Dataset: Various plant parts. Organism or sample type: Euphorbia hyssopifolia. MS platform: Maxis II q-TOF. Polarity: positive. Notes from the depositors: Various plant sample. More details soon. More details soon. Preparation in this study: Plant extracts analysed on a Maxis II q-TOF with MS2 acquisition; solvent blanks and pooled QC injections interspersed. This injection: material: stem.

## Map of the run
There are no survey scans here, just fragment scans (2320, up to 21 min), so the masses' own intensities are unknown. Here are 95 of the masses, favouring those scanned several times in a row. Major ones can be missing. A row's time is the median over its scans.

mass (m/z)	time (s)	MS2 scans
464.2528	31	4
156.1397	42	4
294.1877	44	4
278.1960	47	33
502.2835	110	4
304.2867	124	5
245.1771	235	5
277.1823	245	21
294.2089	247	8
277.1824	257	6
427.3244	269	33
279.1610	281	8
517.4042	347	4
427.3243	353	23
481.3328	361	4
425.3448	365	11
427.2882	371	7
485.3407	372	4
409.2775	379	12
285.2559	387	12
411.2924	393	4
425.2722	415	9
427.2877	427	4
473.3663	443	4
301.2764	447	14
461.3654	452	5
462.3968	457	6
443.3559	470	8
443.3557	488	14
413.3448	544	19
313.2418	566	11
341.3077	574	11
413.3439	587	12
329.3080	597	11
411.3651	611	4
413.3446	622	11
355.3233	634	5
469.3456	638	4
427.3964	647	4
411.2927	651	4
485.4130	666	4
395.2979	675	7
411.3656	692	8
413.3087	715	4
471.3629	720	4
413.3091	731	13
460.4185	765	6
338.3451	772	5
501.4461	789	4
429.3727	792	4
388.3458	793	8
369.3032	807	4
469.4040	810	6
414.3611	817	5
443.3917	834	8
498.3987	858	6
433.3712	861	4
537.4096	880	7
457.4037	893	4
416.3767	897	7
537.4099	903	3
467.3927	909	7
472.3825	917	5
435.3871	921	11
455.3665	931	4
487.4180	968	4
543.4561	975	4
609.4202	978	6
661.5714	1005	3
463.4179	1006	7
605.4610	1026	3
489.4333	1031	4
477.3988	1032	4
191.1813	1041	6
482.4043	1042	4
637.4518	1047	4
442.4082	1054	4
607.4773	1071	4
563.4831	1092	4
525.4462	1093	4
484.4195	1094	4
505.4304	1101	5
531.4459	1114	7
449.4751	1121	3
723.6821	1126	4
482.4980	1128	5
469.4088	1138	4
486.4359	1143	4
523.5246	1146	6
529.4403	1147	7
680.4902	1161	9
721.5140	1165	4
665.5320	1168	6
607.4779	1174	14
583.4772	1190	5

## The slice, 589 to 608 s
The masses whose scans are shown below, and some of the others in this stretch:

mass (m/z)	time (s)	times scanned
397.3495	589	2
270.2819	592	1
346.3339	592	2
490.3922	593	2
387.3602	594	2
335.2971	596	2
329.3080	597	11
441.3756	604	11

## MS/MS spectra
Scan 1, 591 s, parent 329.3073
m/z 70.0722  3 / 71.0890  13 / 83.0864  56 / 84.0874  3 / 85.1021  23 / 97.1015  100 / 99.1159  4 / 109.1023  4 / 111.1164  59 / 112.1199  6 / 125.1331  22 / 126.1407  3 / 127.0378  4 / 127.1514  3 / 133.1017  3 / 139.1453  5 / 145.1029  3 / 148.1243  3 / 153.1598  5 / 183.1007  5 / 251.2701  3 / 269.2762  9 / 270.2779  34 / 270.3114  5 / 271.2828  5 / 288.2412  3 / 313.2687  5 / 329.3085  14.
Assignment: Composition C20H41O3+; not identified further. This ion alone may not settle the call.
Peak assignments: 329.3085 C20H41O3+ precursor; 125.1331 C9H17+; 111.1164 C8H15+; 99.1159 C7H15+; 97.1015 C7H13+; 85.1021 C6H13+; 83.0864 C6H11+

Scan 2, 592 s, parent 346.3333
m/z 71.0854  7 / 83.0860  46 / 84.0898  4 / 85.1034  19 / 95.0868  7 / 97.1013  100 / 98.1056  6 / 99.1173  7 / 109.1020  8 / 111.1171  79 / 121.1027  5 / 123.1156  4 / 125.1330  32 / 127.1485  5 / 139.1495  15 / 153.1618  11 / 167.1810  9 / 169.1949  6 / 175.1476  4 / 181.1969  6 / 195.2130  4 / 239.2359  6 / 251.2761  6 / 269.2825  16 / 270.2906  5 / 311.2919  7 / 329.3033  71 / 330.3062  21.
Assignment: C20H44NO3+; most likely C20H40O3 as [M+NH4]+. No structure assigned.
Peak assignments: 329.3033 C20H41O3+ (loss of NH3); 269.2825 C18H37O+ (loss of C2H7NO2); 175.1476 C13H19+; 169.1949 C12H25+; 127.1485 C9H19+; 125.1330 C9H17+; 111.1171 C8H15+; 109.1020 C8H13+; 99.1173 C7H15+; 97.1013 C7H13+; 83.0860 C6H11+; 71.0854 C5H11+

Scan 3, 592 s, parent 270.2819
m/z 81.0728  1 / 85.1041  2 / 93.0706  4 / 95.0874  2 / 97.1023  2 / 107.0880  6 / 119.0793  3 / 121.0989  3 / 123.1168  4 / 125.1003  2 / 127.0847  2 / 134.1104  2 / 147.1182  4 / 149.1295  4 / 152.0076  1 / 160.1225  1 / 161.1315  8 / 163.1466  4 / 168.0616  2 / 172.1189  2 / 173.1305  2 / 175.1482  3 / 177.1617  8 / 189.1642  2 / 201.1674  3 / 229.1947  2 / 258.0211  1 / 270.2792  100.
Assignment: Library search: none. No confident formula.

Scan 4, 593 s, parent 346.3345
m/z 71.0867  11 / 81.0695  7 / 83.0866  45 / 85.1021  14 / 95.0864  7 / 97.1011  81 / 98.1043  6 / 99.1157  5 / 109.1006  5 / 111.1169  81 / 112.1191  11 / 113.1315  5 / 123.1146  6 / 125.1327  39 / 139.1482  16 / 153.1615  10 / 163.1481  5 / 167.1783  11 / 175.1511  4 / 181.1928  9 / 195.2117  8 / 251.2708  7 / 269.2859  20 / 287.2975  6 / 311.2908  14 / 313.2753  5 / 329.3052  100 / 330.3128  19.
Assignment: Composition C20H44NO3+; not identified further. This ion alone may not settle the call.
Peak assignments: 329.3052 C20H41O3+ (loss of NH3); 139.1482 C10H19+; 125.1327 C9H17+; 113.1315 C8H17+; 111.1169 C8H15+; 109.1006 C8H13+; 97.1011 C7H13+; 95.0864 C7H11+; 85.1021 C6H13+; 81.0695 C6H9+

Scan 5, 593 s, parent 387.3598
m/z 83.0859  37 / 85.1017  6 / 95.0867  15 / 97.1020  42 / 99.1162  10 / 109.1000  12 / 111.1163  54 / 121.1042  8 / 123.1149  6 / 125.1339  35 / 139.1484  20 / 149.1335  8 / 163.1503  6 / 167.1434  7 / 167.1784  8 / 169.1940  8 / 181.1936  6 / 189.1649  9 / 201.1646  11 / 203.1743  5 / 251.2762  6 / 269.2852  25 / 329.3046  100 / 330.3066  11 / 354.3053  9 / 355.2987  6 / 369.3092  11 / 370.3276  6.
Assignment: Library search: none. No confident formula. Low-mass fragments fit 167.1434 C11H19O+, 139.1484 C10H19+, 111.1163 C8H15+, 99.1162 C7H15+, 85.1017 C6H13+, 83.0859 C6H11+.

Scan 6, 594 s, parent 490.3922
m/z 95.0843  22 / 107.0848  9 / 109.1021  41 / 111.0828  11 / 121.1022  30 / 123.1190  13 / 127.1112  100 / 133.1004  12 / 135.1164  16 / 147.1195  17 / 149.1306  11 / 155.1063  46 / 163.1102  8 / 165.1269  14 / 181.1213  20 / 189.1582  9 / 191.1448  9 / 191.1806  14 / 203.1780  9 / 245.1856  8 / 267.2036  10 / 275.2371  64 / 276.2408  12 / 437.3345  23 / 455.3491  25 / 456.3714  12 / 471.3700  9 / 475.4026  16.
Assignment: C30H52NO4+; most likely C30H48O4 as [M+NH4]+. No structure assigned. A better scan would help confirm this.
Peak assignments: 275.2371 C19H31O+; 181.1213 C11H17O2+; 165.1269 C11H17O+; 155.1063 C9H15O2+; 133.1004 C10H13+; 127.1112 C8H15O+; 109.1021 C8H13+; 107.0848 C8H11+

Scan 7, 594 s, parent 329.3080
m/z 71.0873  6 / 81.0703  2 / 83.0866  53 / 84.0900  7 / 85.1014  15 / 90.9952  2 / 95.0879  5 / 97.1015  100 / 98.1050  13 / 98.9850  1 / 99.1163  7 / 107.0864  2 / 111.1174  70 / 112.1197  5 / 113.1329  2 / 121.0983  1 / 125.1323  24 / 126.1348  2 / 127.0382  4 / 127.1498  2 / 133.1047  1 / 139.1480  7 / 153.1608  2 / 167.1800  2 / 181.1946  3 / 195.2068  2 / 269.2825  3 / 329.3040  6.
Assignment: Comes out with scan 2, and the two masses fit one molecule, C20H40O3, as [M+NH4]+ there and [M+H]+ here. So this ion is probably C20H41O3+.
Peak assignments: 329.3040 C20H41O3+ precursor; 139.1480 C10H19+; 125.1323 C9H17+; 111.1174 C8H15+; 99.1163 C7H15+; 97.1015 C7H13+; 85.1014 C6H13+

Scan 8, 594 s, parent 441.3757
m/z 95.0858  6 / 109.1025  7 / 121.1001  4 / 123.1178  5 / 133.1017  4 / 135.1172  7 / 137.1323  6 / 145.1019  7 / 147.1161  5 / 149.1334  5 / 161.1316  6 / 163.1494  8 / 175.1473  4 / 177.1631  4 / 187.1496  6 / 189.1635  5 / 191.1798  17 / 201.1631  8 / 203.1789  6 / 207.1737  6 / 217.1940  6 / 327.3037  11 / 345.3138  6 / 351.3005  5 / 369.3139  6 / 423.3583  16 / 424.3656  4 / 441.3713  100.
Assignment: Composition C30H49O2+; not identified further.
Peak assignments: 441.3713 C30H49O2+ precursor; 369.3139 C26H41O+ (loss of C4H8O); 345.3138 C24H41O+ (loss of C6H8O); 327.3037 C24H39+; 217.1940 C16H25+; 207.1737 C14H23O+; 201.1631 C15H21+; 191.1798 C14H23+; 189.1635 C14H21+; 177.1631 C13H21+; 175.1473 C13H19+; 161.1316 C12H17+; 145.1019 C11H13+; 137.1323 C10H17+; 133.1017 C10H13+; 95.0858 C7H11+

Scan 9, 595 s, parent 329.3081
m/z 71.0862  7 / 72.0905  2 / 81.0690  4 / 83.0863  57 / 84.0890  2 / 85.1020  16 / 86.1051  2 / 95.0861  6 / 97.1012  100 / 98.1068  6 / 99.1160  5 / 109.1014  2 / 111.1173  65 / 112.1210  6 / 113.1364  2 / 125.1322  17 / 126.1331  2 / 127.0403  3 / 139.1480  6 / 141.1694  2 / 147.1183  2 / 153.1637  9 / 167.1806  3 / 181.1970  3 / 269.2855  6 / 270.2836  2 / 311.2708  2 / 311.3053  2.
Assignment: Comes out with scan 2, and the two masses fit one molecule, C20H40O3, as [M+NH4]+ there and [M+H]+ here. That would make the ion C20H41O3+.
Peak assignments: 153.1637 C11H21+; 139.1480 C10H19+; 125.1322 C9H17+; 111.1173 C8H15+; 99.1160 C7H15+; 97.1012 C7H13+; 95.0861 C7H11+; 85.1020 C6H13+; 83.0863 C6H11+; 71.0862 C5H11+

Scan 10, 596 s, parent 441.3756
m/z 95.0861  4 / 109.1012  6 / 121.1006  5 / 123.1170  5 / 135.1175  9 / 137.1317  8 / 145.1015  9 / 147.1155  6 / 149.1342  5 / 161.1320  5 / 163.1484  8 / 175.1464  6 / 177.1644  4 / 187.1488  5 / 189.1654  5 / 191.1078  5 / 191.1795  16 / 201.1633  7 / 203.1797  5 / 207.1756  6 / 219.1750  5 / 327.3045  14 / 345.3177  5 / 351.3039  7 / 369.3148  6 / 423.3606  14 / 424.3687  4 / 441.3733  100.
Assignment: Composition C30H49O2+; not identified further.
Peak assignments: 441.3733 C30H49O2+ precursor; 424.3687 C30H48O+•; 423.3606 C30H47O+ (loss of H2O); 369.3148 C26H41O+ (loss of C4H8O); 351.3039 C26H39+ (loss of C4H10O2); 327.3045 C24H39+; 219.1750 C15H23O+; 201.1633 C15H21+; 191.1795 C14H23+; 187.1488 C14H19+; 177.1644 C13H21+; 161.1320 C12H17+; 145.1015 C11H13+; 137.1317 C10H17+; 109.1012 C8H13+; 95.0861 C7H11+

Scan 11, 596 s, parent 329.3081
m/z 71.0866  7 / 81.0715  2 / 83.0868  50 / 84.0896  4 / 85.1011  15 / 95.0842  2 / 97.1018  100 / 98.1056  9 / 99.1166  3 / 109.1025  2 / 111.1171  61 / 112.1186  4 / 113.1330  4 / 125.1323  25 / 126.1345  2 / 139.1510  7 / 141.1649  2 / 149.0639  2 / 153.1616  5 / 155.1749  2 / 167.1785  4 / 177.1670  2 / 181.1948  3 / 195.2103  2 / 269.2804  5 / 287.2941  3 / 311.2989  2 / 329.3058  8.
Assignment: Elutes with scan 2, and the two masses fit one molecule, C20H40O3, as [M+NH4]+ there and [M+H]+ here. That would make the ion C20H41O3+.
Peak assignments: 329.3058 C20H41O3+ precursor; 167.1785 C12H23+; 125.1323 C9H17+; 111.1171 C8H15+; 97.1018 C7H13+; 85.1011 C6H13+

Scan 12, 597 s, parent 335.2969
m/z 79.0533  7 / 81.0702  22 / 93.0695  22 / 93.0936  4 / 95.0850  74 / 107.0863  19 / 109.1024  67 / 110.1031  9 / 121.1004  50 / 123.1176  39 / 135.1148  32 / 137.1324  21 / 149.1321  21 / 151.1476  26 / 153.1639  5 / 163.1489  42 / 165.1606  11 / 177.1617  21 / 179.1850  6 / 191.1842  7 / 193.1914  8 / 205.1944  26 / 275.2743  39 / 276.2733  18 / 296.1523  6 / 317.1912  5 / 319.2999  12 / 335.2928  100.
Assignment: Ion formula probably C22H39O2+. This spectrum alone may not be enough to confirm it.
Peak assignments: 335.2928 C22H39O2+ precursor; 275.2743 C20H35+ (loss of C2H4O2); 205.1944 C15H25+; 153.1639 C11H21+; 151.1476 C11H19+; 137.1324 C10H17+; 107.0863 C8H11+; 95.0850 C7H11+; 93.0695 C7H9+; 81.0702 C6H9+; 79.0533 C6H7+

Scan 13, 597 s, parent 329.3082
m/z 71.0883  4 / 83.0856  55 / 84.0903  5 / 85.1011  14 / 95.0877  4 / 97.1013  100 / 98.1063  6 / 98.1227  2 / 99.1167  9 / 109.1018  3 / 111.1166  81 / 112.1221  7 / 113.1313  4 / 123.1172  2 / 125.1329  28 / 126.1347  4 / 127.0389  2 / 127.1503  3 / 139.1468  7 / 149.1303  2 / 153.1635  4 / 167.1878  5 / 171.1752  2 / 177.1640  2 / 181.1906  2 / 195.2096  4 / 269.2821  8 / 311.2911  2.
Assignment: Comes out with scan 2, and together they fit one molecule, C20H40O3, as [M+NH4]+ there and [M+H]+ here. That would make the ion C20H41O3+.
Peak assignments: 153.1635 C11H21+; 125.1329 C9H17+; 111.1166 C8H15+; 99.1167 C7H15+; 97.1013 C7H13+; 85.1011 C6H13+; 83.0856 C6H11+

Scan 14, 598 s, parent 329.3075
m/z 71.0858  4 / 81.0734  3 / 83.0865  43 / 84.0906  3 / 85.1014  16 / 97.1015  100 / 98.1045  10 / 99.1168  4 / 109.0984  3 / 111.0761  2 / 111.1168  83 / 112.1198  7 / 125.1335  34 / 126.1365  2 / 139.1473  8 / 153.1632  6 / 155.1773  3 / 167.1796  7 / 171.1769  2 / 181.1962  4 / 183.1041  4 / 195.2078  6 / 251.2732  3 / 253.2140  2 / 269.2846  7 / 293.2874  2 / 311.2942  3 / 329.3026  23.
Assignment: Appears at about the same time as scan 2, and the two masses fit one molecule, C20H40O3, as [M+NH4]+ there and [M+H]+ here. So this ion is probably C20H41O3+.
Peak assignments: 329.3026 C20H41O3+ precursor; 269.2846 C18H37O+ (loss of C2H4O2); 167.1796 C12H23+; 153.1632 C11H21+; 139.1473 C10H19+; 111.1168 C8H15+; 97.1015 C7H13+; 85.1014 C6H13+; 71.0858 C5H11+

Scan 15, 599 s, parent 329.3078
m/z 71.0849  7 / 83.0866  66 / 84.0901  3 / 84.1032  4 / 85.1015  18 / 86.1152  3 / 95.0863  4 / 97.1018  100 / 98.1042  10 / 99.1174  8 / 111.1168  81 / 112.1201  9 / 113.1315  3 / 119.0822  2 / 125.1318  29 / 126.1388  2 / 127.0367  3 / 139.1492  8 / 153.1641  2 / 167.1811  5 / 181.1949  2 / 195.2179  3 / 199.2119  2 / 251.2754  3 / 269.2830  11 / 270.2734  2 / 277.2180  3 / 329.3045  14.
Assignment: Appears at about the same time as scan 2, and together they fit one molecule, C20H40O3, as [M+NH4]+ there and [M+H]+ here. So this ion is probably C20H41O3+.
Peak assignments: 329.3045 C20H41O3+ precursor; 269.2830 C18H37O+ (loss of C2H4O2); 125.1318 C9H17+; 111.1168 C8H15+; 99.1174 C7H15+; 97.1018 C7H13+; 95.0863 C7H11+; 85.1015 C6H13+; 71.0849 C5H11+

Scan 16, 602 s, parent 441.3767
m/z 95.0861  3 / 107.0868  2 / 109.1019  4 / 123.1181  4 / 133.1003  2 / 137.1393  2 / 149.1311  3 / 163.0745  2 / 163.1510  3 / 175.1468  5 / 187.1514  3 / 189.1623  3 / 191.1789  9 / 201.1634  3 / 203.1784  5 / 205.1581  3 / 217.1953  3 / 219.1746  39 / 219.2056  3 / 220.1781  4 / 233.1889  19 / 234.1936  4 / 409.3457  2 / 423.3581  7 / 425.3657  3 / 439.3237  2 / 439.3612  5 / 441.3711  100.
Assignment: C30H49O2+; most likely C30H48O2 as [M+H]+. No structure assigned.
Peak assignments: 441.3711 C30H49O2+ precursor; 409.3457 C29H45O+ (loss of CH4O); 233.1889 C16H25O+; 219.1746 C15H23O+; 217.1953 C16H25+; 205.1581 C14H21O+; 201.1634 C15H21+; 191.1789 C14H23+; 163.0745 C10H11O2+; 133.1003 C10H13+; 109.1019 C8H13+; 95.0861 C7H11+

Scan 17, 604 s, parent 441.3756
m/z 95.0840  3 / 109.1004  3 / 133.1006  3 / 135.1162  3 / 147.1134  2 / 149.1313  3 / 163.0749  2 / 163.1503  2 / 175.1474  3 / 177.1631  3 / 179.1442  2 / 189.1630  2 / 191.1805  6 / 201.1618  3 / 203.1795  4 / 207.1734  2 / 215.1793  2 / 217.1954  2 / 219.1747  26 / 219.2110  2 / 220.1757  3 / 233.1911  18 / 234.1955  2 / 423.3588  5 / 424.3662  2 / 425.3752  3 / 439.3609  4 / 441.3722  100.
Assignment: C30H49O2+; most likely C30H48O2 as [M+H]+. No structure assigned.
Peak assignments: 441.3722 C30H49O2+ precursor; 233.1911 C16H25O+; 219.2110 C16H27+; 219.1747 C15H23O+; 217.1954 C16H25+; 215.1793 C16H23+; 207.1734 C14H23O+; 189.1630 C14H21+; 177.1631 C13H21+; 175.1474 C13H19+; 163.0749 C10H11O2+; 133.1006 C10H13+; 109.1004 C8H13+

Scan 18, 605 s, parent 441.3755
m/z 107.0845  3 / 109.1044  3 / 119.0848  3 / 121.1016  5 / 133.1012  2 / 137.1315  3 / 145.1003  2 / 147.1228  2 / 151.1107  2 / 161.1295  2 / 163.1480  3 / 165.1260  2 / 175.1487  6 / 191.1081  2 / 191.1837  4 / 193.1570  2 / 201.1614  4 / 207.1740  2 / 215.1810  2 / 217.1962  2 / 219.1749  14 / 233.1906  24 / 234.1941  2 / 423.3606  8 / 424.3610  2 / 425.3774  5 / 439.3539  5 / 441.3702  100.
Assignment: C30H49O2+; most likely C30H48O2 as [M+H]+. No structure assigned.
Peak assignments: 441.3702 C30H49O2+ precursor; 423.3606 C30H47O+ (loss of H2O); 233.1906 C16H25O+; 219.1749 C15H23O+; 207.1740 C14H23O+; 175.1487 C13H19+; 145.1003 C11H13+; 137.1315 C10H17+; 133.1012 C10H13+; 119.0848 C9H11+; 107.0845 C8H11+

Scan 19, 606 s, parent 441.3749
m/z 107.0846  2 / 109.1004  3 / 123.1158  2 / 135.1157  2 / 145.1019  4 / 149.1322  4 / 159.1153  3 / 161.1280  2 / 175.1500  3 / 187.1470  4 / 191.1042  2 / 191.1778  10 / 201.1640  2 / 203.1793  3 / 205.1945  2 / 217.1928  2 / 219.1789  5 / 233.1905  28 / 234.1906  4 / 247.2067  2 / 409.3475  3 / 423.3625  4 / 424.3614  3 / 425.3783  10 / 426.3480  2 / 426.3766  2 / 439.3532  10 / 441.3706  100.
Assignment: C30H49O2+; most likely C30H48O2 as [M+H]+. No structure assigned.

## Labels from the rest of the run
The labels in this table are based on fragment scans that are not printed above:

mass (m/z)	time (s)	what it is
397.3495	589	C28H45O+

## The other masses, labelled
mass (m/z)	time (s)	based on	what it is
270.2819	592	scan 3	no label
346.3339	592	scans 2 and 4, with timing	probably [M+NH4]+ of the molecule that gives 329.3080 (C20H40O3)
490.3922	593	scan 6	probably C30H48O4 [M+NH4]+
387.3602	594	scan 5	no label
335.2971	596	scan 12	tentatively C22H39O2+
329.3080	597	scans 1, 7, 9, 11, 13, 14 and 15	probably C20H40O3 [M+H]+
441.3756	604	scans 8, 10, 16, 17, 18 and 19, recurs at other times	probably C30H48O2 [M+H]+ (perhaps background, or a peak's tail)

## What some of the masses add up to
- At 597 s, 2 masses probably come from one molecule, C20H40O3: 329.3080 [M+H]+ and 346.3339 [M+NH4]+.